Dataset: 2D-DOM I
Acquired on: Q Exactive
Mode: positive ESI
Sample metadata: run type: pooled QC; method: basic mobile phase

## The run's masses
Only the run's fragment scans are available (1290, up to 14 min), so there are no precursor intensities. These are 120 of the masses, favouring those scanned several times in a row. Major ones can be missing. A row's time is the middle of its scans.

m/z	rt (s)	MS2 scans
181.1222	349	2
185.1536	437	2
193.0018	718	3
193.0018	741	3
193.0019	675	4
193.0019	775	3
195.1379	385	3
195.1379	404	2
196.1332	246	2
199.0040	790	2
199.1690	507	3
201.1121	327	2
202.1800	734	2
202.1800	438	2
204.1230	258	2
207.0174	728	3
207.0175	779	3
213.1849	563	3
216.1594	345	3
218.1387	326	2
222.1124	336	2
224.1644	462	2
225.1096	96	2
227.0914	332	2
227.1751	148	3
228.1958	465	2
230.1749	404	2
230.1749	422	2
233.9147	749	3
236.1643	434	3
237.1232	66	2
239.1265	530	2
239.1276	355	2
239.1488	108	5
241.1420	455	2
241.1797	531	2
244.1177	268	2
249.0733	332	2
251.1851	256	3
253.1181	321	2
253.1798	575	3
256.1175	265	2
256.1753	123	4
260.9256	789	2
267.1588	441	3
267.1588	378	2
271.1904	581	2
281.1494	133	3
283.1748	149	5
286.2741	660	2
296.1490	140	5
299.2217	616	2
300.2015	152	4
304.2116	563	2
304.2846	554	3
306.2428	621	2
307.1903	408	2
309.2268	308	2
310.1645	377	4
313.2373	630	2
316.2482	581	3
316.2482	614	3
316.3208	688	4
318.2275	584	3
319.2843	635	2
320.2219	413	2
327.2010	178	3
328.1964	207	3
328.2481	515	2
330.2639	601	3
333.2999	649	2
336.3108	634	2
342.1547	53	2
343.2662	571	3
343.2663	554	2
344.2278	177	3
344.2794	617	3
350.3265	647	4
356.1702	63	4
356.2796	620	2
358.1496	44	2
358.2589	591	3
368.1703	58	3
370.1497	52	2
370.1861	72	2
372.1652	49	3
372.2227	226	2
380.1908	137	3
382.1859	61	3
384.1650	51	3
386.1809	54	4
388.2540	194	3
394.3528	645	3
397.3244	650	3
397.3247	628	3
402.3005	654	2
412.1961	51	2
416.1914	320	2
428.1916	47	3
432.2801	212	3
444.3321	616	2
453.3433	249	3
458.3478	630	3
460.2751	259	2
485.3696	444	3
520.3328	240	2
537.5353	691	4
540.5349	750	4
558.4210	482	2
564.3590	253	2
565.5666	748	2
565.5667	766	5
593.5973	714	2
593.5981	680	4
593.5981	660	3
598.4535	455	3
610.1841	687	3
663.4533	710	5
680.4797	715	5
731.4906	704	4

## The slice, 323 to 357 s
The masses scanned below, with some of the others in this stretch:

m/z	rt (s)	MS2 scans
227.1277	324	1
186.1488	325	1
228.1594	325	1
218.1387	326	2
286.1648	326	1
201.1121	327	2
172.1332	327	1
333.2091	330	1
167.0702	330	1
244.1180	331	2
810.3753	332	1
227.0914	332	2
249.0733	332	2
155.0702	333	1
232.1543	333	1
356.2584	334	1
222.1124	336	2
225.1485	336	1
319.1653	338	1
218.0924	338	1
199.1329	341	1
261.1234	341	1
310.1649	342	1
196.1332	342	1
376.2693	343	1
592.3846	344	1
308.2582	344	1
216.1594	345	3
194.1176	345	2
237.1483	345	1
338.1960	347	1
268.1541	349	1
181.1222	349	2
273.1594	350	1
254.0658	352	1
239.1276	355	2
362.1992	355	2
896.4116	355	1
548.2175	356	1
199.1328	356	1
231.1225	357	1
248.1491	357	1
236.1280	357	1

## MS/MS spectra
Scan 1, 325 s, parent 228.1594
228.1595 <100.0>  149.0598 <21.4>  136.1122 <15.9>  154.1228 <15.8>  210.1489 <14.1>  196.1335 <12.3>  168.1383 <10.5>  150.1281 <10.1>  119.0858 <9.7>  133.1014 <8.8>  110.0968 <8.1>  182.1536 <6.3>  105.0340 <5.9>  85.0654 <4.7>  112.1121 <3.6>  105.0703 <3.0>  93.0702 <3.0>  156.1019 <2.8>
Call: Likely formula C12H21NO3 ([M+H]+, ion C12H22NO3+).
Assigned peaks: 228.1595 precursor; 210.1489 C12H20NO2+ (H2O lost); 196.1335 C11H18NO2+ (CH4O lost); 182.1536 C11H20NO+ (CH2O2 lost); 168.1383 C10H18NO+ (C2H4O2 lost); 156.1019 C8H14NO2+ (C4H8O lost); 154.1228 C9H16NO+ (C3H6O2 lost); 150.1281 C10H16N+ (C2H6O3 lost); 136.1122 C9H14N+ (C3H8O3 lost); 133.1014 C10H13+; 119.0858 C9H11+; 112.1121 C7H14N+; 110.0968 C7H12N+; 105.0703 C8H9+; 105.0340 C7H5O+; 93.0702 C7H9+; 85.0654 C5H9O+

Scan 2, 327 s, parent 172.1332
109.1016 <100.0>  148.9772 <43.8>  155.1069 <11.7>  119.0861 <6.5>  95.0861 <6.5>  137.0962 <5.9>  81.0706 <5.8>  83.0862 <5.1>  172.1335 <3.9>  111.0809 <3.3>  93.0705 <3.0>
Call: Likely formula C9H14O2 ([M+NH4]+, ion C9H18NO2+).
Assigned peaks: 172.1335 precursor; 155.1069 C9H15O2+ (NH3 lost); 137.0962 C9H13O+ (H2O + NH3 lost); 119.0861 C9H11+ (2 H2O + NH3 lost); 109.1016 C8H13+ (CH5NO2 lost); 95.0861 C7H11+ (C2H7NO2 lost); 83.0862 C6H11+ (C3H7NO2 lost); 81.0706 C6H9+ (C3H9NO2 lost)

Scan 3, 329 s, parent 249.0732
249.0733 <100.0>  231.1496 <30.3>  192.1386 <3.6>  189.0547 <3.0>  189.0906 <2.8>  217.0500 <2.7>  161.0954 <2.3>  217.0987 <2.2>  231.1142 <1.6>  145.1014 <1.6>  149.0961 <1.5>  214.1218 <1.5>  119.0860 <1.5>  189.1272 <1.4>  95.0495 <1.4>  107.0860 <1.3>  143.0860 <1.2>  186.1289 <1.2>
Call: Composition C11H14NaO5+; not identified further. Another ion of the same compound would help confirm this.

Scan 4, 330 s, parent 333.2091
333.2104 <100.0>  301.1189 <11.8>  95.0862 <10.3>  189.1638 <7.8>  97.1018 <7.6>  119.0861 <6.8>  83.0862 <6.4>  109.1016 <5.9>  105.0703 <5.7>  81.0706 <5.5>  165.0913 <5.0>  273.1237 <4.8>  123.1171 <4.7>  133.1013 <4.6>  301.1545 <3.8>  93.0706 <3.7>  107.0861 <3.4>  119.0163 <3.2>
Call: Small ions: 133.1013 C10H13+, 123.1171 C9H15+, 119.0861 C9H11+, 109.1016 C8H13+, 107.0861 C8H11+, 105.0703 C8H9+, 97.1018 C7H13+, 95.0862 C7H11+, 93.0706 C7H9+. Formula: undetermined. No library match.

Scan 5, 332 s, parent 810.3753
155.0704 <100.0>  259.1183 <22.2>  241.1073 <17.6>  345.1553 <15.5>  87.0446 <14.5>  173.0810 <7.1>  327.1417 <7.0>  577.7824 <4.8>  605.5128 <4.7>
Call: Likely CC(O)CC(=O)OC(C)CC(=O)OC(C)CC(=O)OC(C)CC(=O)OC(C)CC(=O)OC(C)CC(=O)OC(C)CC(=O)OC(C)CC(=O)OC(C)CC(=O)O (C36H56O19, [M+NH4]+).
Possible structures for C36H56O19 [M+NH4]+ (probability): CC(O)CC(=O)OC(C)CC(=O)OC(C)CC(=O)OC(C)CC(=O)OC(C)CC(=O)OC(C)CC(=O)OC(C)CC(=O)OC(C)CC(=O)OC(C)CC(=O)O, p=75%; something else, p=25%
Assigned peaks: 345.1553 C16H25O8+; 259.1183 C12H19O6+; 241.1073 C12H17O5+; 173.0810 C8H13O4+; 155.0704 C8H11O3+; 87.0446 C4H7O2+

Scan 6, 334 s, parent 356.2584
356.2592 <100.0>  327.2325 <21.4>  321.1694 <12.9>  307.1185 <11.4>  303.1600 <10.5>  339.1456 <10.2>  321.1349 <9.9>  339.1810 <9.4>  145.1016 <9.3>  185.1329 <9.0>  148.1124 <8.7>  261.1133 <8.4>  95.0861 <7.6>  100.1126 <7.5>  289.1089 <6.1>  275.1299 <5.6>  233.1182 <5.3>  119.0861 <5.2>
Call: Small ions: 148.1124 C10H14N+, 145.1016 C11H13+, 119.0861 C9H11+, 100.1126 C6H14N+, 95.0861 C7H11+. Formula: undetermined. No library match.

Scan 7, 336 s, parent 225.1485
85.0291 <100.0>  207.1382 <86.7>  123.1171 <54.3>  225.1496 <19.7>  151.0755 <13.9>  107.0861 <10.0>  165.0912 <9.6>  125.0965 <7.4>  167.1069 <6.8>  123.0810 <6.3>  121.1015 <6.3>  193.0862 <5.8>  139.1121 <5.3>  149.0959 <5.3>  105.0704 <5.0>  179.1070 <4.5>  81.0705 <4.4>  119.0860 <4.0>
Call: Composition C13H21O3+; not identified further.
Assigned peaks: 225.1496 precursor; 207.1382 C13H19O2+ (H2O lost); 179.1070 C11H15O2+ (C2H6O lost); 167.1069 C10H15O2+ (C3H6O lost); 165.0912 C10H13O2+ (C3H8O lost); 151.0755 C9H11O2+ (C4H10O lost); 149.0959 C10H13O+ (C3H8O2 lost); 139.1121 C9H15O+ (C4H6O2 lost); 125.0965 C8H13O+; 123.1171 C9H15+; 123.0810 C8H11O+; 121.1015 C9H13+; 119.0860 C9H11+; 107.0861 C8H11+; 105.0704 C8H9+; 85.0291 C4H5O2+; 81.0705 C6H9+

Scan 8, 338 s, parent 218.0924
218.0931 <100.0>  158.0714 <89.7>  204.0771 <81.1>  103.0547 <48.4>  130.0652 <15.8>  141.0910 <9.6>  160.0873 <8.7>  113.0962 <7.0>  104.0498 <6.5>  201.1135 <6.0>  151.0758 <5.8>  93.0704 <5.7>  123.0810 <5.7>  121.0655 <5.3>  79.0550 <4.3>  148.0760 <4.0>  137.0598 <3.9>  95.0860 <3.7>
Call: Likely formula C11H11N3O2 ([M+H]+, ion C11H12N3O2+).
Possible structures for C11H11N3O2 [M+H]+ (probability): COC(=O)c1nnc2cc(C)c(C)cc2n1 (in silico), p=14%; something else, p=86%
Assigned peaks: 218.0931 precursor; 204.0771 C10H10N3O2+ (CH2 lost); 160.0873 C9H10N3+ (C2H2O2 lost); 158.0714 C9H8N3+ (C2H4O2 lost); 151.0758 C9H11O2+ (C2HN3 lost); 148.0760 C9H10NO+ (C2H2N2O lost); 137.0598 C8H9O2+ (C3H3N3 lost); 130.0652 C9H8N+ (C2H4N2O2 lost); 123.0810 C8H11O+ (C3HN3O lost); 121.0655 C8H9O+ (C3H3N3O lost); 104.0498 C7H6N+; 103.0547 C8H7+; 93.0704 C7H9+; 79.0550 C6H7+

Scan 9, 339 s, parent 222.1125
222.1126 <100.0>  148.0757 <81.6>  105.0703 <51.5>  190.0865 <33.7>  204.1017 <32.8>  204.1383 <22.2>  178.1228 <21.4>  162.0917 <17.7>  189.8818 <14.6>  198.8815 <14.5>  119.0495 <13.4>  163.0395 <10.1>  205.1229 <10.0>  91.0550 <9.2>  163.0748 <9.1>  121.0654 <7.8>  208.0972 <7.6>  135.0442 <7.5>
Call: Likely formula C12H15NO3 ([M+H]+, ion C12H16NO3+).
Assigned peaks: 222.1126 precursor; 208.0972 C11H14NO3+ (CH2 lost); 204.1017 C12H14NO2+ (H2O lost); 190.0865 C11H12NO2+ (CH4O lost); 178.1228 C11H16NO+ (CO2 lost); 163.0748 C10H11O2+ (C2H5NO lost); 163.0395 C9H7O3+ (C3H9N lost); 162.0917 C10H12NO+ (C2H4O2 lost); 148.0757 C9H10NO+ (C3H6O2 lost); 135.0442 C8H7O2+ (C4H9NO lost); 121.0654 C8H9O+; 119.0495 C8H7O+; 105.0703 C8H9+; 91.0550 C7H7+

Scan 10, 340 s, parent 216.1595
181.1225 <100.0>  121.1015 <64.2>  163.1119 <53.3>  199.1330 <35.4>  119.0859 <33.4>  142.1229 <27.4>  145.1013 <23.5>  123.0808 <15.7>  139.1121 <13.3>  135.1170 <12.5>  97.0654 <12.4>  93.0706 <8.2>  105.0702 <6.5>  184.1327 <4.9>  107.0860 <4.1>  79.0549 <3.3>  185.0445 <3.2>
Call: Composition C11H22NO3+; not identified further.
Assigned peaks: 199.1330 C11H19O3+ (NH3 lost); 184.1327 C10H18NO2+ (CH4O lost); 181.1225 C11H17O2+ (H2O + NH3 lost); 163.1119 C11H15O+ (2 H2O + NH3 lost); 145.1013 C11H13+; 139.1121 C9H15O+ (C2H7NO2 lost); 135.1170 C10H15+; 123.0808 C8H11O+; 121.1015 C9H13+; 119.0859 C9H11+; 107.0860 C8H11+; 105.0702 C8H9+; 97.0654 C6H9O+; 93.0706 C7H9+

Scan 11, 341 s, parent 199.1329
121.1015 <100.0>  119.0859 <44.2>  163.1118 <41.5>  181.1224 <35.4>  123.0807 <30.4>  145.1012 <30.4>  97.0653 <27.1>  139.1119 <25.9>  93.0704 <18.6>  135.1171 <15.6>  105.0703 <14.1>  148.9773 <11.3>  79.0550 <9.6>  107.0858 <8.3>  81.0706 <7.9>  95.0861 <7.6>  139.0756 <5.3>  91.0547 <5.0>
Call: Composition C11H19O3+; not identified further.
Assigned peaks: 181.1224 C11H17O2+ (H2O lost); 163.1118 C11H15O+ (2 H2O lost); 145.1012 C11H13+ (3 H2O lost); 139.1119 C9H15O+ (C2H4O2 lost); 139.0756 C8H11O2+ (C3H8O lost); 135.1171 C10H15+ (CH2O2 + H2O lost); 123.0807 C8H11O+ (C3H8O2 lost); 121.1015 C9H13+ (C2H6O3 lost); 119.0859 C9H11+; 107.0858 C8H11+ (C3H8O3 lost); 105.0703 C8H9+; 97.0653 C6H9O+; 95.0861 C7H11+; 93.0704 C7H9+; 91.0547 C7H7+; 81.0706 C6H9+; 79.0550 C6H7+

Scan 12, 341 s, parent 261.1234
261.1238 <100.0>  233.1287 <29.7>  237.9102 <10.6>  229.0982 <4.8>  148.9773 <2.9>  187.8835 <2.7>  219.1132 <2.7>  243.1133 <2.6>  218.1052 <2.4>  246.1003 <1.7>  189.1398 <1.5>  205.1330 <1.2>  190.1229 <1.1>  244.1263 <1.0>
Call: Composition C14H17N2O3+; not identified further.
Assigned peaks: 261.1238 precursor; 243.1133 C14H15N2O2+ (H2O lost); 233.1287 C13H17N2O2+ (CO lost); 229.0982 C13H13N2O2+ (CH4O lost); 219.1132 C12H15N2O2+ (C2H2O lost); 189.1398 C12H17N2+ (C2O3 lost)

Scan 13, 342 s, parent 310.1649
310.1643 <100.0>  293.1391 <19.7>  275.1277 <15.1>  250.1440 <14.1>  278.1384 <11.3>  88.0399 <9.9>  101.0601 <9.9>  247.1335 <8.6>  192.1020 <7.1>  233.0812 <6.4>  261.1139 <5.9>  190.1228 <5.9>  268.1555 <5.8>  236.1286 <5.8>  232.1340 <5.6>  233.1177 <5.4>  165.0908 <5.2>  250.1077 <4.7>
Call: Composition C16H24NO5+; not identified further.
Assigned peaks: 310.1643 precursor; 293.1391 C16H21O5+ (NH3 lost); 278.1384 C15H20NO4+ (CH4O lost); 275.1277 C16H19O4+ (H2O + NH3 lost); 268.1555 C14H22NO4+ (C2H2O lost); 250.1440 C14H20NO3+ (C2H4O2 lost); 250.1077 C13H16NO4+ (C3H8O lost); 247.1335 C15H19O3+ (CH5NO2 lost); 236.1286 C13H18NO3+ (C3H6O2 lost); 233.1177 C14H17O3+ (C2H7NO2 lost); 233.0812 C13H13O4+; 232.1340 C14H18NO2+ (C2H6O3 lost); 192.1020 C11H14NO2+; 190.1228 C12H16NO+; 165.0908 C10H13O2+; 101.0601 C5H9O2+; 88.0399 C3H6NO2+

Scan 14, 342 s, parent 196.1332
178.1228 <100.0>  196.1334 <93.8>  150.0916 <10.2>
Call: Composition C11H18NO2+; not identified further.
Assigned peaks: 196.1334 precursor; 178.1228 C11H16NO+ (H2O lost); 150.0916 C9H12NO+ (C2H6O lost)

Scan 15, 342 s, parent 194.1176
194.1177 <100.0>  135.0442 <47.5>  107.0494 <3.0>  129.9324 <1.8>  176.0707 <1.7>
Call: Composition C11H16NO2+; not identified further.
Assigned peaks: 194.1177 precursor; 135.0442 C8H7O2+ (C3H9N lost); 107.0494 C7H7O+ (C4H9NO lost)

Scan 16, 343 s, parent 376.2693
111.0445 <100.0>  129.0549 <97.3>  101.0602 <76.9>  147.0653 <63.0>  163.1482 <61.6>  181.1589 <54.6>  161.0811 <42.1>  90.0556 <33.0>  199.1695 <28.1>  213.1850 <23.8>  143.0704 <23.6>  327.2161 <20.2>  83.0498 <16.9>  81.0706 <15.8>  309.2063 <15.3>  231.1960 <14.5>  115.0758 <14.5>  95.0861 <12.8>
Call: Composition C19H38NO6+; not identified further. Likely class: Fatty Acyls.
Assigned peaks: 309.2063 C18H29O4+; 231.1960 C13H27O3+; 213.1850 C13H25O2+; 199.1695 C12H23O2+; 181.1589 C12H21O+; 163.1482 C12H19+; 161.0811 C7H13O4+; 147.0653 C6H11O4+; 143.0704 C7H11O3+; 129.0549 C6H9O3+; 115.0758 C6H11O2+; 111.0445 C6H7O2+; 101.0602 C5H9O2+; 95.0861 C7H11+; 83.0498 C5H7O+; 81.0706 C6H9+

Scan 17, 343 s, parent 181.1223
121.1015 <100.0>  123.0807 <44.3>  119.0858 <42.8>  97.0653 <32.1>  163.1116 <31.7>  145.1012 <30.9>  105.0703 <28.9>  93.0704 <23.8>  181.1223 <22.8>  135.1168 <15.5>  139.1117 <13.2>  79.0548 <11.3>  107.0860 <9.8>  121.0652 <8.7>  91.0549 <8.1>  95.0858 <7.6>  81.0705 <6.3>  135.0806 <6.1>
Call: Composition C11H17O2+; not identified further. Possibly formed in the source.
Assigned peaks: 181.1223 precursor; 163.1116 C11H15O+ (H2O lost); 145.1012 C11H13+ (2 H2O lost); 139.1117 C9H15O+ (C2H2O lost); 135.1168 C10H15+ (CH2O2 lost); 135.0806 C9H11O+ (C2H6O lost); 123.0807 C8H11O+ (C3H6O lost); 121.1015 C9H13+ (C2H4O2 lost); 121.0652 C8H9O+ (C3H8O lost); 119.0858 C9H11+ (C2H6O2 lost); 107.0860 C8H11+ (C3H6O2 lost); 105.0703 C8H9+ (C3H8O2 lost); 97.0653 C6H9O+ (C5H8O lost); 95.0858 C7H11+ (C4H6O2 lost); 93.0704 C7H9+ (C4H8O2 lost); 91.0549 C7H7+ (C4H10O2 lost); 81.0705 C6H9+; 79.0548 C6H7+

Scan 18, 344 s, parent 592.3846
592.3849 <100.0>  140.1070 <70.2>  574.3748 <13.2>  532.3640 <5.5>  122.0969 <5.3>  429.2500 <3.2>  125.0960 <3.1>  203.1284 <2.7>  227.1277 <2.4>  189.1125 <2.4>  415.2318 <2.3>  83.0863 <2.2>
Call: Composition C33H54NO8+; not identified further.
Assigned peaks: 592.3849 precursor; 574.3748 C33H52NO7+ (H2O lost); 532.3640 C31H50NO6+ (C2H4O2 lost); 429.2500 C22H37O8+; 140.1070 C8H14NO+; 125.0960 C8H13O+; 122.0969 C8H12N+

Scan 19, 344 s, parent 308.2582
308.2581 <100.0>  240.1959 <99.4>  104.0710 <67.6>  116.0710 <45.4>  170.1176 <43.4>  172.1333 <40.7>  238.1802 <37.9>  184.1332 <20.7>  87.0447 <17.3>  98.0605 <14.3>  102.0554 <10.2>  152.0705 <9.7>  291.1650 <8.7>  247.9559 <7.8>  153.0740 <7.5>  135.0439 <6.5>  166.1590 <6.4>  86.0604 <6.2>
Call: Composition C19H34NO2+; not identified further.
Assigned peaks: 308.2581 precursor; 240.1959 C14H26NO2+ (C5H8 lost); 238.1802 C14H24NO2+ (C5H10 lost); 184.1332 C10H18NO2+; 172.1333 C9H18NO2+; 170.1176 C9H16NO2+; 166.1590 C11H20N+; 152.0705 C8H10NO2+; 135.0439 C8H7O2+; 116.0710 C5H10NO2+; 104.0710 C4H10NO2+; 102.0554 C4H8NO2+; 98.0605 C5H8NO+; 87.0447 C4H7O2+; 86.0604 C4H8NO+

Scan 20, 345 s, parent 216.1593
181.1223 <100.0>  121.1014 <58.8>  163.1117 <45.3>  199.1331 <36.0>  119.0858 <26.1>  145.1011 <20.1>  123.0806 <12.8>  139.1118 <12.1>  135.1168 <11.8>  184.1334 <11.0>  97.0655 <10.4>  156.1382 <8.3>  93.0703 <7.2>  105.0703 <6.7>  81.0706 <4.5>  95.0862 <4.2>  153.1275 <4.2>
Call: Composition C11H22NO3+; not identified further.
Assigned peaks: 199.1331 C11H19O3+ (NH3 lost); 184.1334 C10H18NO2+ (CH4O lost); 181.1223 C11H17O2+ (H2O + NH3 lost); 163.1117 C11H15O+ (2 H2O + NH3 lost); 156.1382 C9H18NO+ (C2H4O2 lost); 153.1275 C10H17O+ (CH5NO2 lost); 145.1011 C11H13+; 139.1118 C9H15O+ (C2H7NO2 lost); 135.1168 C10H15+; 123.0806 C8H11O+; 121.1014 C9H13+; 119.0858 C9H11+; 105.0703 C8H9+; 97.0655 C6H9O+; 95.0862 C7H11+; 93.0703 C7H9+; 81.0706 C6H9+

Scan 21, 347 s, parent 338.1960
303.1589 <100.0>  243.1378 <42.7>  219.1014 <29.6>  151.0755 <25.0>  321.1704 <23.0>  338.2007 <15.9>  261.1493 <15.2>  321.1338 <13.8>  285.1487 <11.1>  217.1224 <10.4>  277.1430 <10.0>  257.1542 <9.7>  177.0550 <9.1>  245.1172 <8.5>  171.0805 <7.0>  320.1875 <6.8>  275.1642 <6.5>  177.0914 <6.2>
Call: Composition C18H28NO5+; not identified further.
Assigned peaks: 338.2007 precursor; 321.1704 C18H25O5+ (NH3 lost); 303.1589 C18H23O4+ (H2O + NH3 lost); 285.1487 C18H21O3+ (2 H2O + NH3 lost); 275.1642 C17H23O3+ (CH5NO2 lost); 261.1493 C16H21O3+ (C2H7NO2 lost); 257.1542 C17H21O2+; 245.1172 C15H17O3+; 243.1378 C16H19O2+; 219.1014 C13H15O3+; 217.1224 C14H17O2+; 177.0914 C11H13O2+; 177.0550 C10H9O3+; 171.0805 C12H11O+; 151.0755 C9H11O2+

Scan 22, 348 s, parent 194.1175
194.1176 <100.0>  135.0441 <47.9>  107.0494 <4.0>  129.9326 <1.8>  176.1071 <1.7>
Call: Composition C11H16NO2+; not identified further.
Assigned peaks: 194.1176 precursor; 135.0441 C8H7O2+ (C3H9N lost); 107.0494 C7H7O+ (C4H9NO lost)

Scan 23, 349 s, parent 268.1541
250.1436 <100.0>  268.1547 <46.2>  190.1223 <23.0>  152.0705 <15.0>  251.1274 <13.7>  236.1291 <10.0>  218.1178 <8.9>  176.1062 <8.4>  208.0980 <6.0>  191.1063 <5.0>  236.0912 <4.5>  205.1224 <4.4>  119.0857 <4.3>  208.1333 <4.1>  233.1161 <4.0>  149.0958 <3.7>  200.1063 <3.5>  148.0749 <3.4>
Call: Composition C14H22NO4+; not identified further.
Assigned peaks: 268.1547 precursor; 251.1274 C14H19O4+ (NH3 lost); 250.1436 C14H20NO3+ (H2O lost); 236.1291 C13H18NO3+ (CH4O lost); 218.1178 C13H16NO2+; 208.1333 C12H18NO2+ (C2H4O2 lost); 208.0980 C11H14NO3+ (C3H8O lost); 205.1224 C13H17O2+ (CH5NO2 lost); 191.1063 C12H15O2+ (C2H7NO2 lost); 190.1223 C12H16NO+ (C2H6O3 lost); 152.0705 C8H10NO2+; 119.0857 C9H11+

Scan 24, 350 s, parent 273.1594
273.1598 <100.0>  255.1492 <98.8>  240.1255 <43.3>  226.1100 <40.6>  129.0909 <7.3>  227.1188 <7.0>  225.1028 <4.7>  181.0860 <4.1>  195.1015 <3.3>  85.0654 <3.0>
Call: Likely formula C16H20N2O2 ([M+H]+, ion C16H21N2O2+).
Assigned peaks: 273.1598 precursor; 255.1492 C16H19N2O+ (H2O lost); 240.1255 C15H16N2O+•; 227.1188 C14H15N2O+ (C2H6O lost); 226.1100 C14H14N2O+•; 225.1028 C14H13N2O+; 129.0909 C7H13O2+

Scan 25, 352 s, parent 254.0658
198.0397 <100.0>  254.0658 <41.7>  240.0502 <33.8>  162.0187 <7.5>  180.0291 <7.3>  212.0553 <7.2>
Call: Likely formula C11H11NO6 ([M+H]+, ion C11H12NO6+).
Possible structures for C11H11NO6 [M+H]+ (probability): trimethyl pyridine-2,4,6-tricarboxylate, COC(=O)c1cc(C(=O)OC)nc(C(=O)OC)c1, p=42%; 2-[2,6-bis(methoxycarbonyl)-4-pyridinyl]acetic acid, COC(=O)c1cc(CC(=O)O)cc(C(=O)OC)n1, p=4%; dimethyl 4-acetyloxypyridine-2,6-dicarboxylate, COC(=O)c1cc(OC(C)=O)cc(C(=O)OC)n1, p=4%; something else, p=50%
Assigned peaks: 254.0658 precursor; 240.0502 C10H10NO6+ (CH2 lost); 212.0553 C9H10NO5+ (C2H2O lost); 198.0397 C8H8NO5+ (C3H4O lost); 180.0291 C8H6NO4+ (C3H6O2 lost)

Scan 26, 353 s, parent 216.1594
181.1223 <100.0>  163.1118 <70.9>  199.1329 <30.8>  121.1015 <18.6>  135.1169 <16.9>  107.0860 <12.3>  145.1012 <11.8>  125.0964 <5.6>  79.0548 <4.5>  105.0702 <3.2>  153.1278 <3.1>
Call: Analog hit: a known compound | CC(C)(O)C1CC=C(CCO)C(O)C1 | [M+NH4]+ | delta -2.0157 | -H2. 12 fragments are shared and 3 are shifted. So [M+NH4]+ of C11H18O3. The link is tentative.
Assigned peaks: 181.1223 C11H17O2+ (H2O + NH3 lost); 163.1118 C11H15O+ (2 H2O + NH3 lost); 145.1012 C11H13+; 125.0964 C8H13O+ (C3H9NO2 lost); 121.1015 C9H13+; 107.0860 C8H11+; 105.0702 C8H9+; 79.0548 C6H7+

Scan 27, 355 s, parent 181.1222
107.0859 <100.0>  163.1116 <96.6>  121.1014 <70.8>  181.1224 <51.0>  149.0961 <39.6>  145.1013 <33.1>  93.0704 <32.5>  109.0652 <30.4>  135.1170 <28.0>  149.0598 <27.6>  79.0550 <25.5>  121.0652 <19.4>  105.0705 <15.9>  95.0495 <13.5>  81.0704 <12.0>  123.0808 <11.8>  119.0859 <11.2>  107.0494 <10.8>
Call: Appears at about the same time as scan 26, and the two masses fit one molecule, C11H18O3, as [M+NH4]+ there and [M+H-H2O]+ here. So this ion is probably C11H17O2+.
Assigned peaks: 181.1224 precursor; 163.1116 C11H15O+ (H2O lost); 149.0961 C10H13O+ (CH4O lost); 145.1013 C11H13+ (2 H2O lost); 135.1170 C10H15+ (CH2O2 lost); 123.0808 C8H11O+ (C3H6O lost); 121.1014 C9H13+ (C2H4O2 lost); 121.0652 C8H9O+ (C3H8O lost); 119.0859 C9H11+ (C2H6O2 lost); 109.0652 C7H9O+ (C4H8O lost); 107.0859 C8H11+ (C3H6O2 lost); 107.0494 C7H7O+ (C4H10O lost); 105.0705 C8H9+ (C3H8O2 lost); 95.0495 C6H7O+ (C5H10O lost); 93.0704 C7H9+ (C4H8O2 lost); 81.0704 C6H9+; 79.0550 C6H7+

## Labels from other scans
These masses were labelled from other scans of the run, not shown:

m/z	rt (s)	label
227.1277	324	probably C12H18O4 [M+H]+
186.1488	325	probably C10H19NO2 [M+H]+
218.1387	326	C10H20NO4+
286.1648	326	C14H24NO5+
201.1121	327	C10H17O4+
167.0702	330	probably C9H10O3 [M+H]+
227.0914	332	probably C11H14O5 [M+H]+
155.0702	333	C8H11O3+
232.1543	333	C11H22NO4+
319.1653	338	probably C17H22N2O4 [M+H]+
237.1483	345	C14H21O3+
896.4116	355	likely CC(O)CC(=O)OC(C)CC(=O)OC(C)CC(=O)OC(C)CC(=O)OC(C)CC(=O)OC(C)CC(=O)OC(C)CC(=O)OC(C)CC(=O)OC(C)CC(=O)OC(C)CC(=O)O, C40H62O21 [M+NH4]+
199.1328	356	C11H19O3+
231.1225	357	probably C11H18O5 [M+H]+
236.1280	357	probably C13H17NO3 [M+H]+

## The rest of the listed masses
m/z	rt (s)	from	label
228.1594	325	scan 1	probably C12H21NO3 [M+H]+
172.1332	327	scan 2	probably C9H14O2 [M+NH4]+
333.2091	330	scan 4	not assigned
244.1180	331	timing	probably [M+NH4]+ of the molecule that gives 227.0914 (C11H14O5)
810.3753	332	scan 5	likely CC(O)CC(=O)OC(C)CC(=O)OC(C)CC(=O)OC(C)CC(=O)OC(C)CC(=O)OC(C)CC(=O)OC(C)CC(=O)OC(C)CC(=O)OC(C)CC(=O)O, C36H56O19 [M+NH4]+, usually a lab contaminant
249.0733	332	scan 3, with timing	probably [M+Na]+ of the molecule that gives 227.0914 (C11H14O5)
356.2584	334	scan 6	not assigned
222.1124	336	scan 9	probably C12H15NO3 [M+H]+
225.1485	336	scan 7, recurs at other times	C13H21O3+ (perhaps background, or a peak's tail)
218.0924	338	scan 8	probably C11H11N3O2 [M+H]+
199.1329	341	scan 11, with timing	probably [M+H]+ of the molecule that gives 216.1594 (C11H18O3)
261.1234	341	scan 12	C14H17N2O3+
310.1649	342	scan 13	C16H24NO5+
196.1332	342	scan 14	C11H18NO2+
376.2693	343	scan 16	C19H38NO6+
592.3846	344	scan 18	C33H54NO8+
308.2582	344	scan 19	C19H34NO2+
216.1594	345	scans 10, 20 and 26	probably C11H18O3 [M+NH4]+
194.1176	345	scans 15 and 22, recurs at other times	C11H16NO2+ (perhaps background, or a peak's tail)
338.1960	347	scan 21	C18H28NO5+
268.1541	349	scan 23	C14H22NO4+
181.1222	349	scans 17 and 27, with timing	probably [M+H-H2O]+ of the molecule that gives 216.1594 (C11H18O3)
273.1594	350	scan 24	probably C16H20N2O2 [M+H]+
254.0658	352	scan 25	probably C11H11NO6 [M+H]+
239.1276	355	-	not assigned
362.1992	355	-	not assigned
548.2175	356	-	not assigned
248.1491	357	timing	probably [M+NH4]+ of the molecule that gives 231.1225 (C11H18O5)

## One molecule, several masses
- At 332 s, 3 masses probably come from one molecule, C11H14O5: 227.0914 [M+H]+, 249.0733 [M+Na]+ and 244.1180 [M+NH4]+.
- At 345 s, 3 masses probably come from one molecule, C11H18O3: 216.1594 [M+NH4]+, 199.1329 [M+H]+ and 181.1222 [M+H-H2O]+.
- At 357 s, 2 masses probably come from one molecule, C11H18O5: 231.1225 [M+H]+ and 248.1491 [M+NH4]+.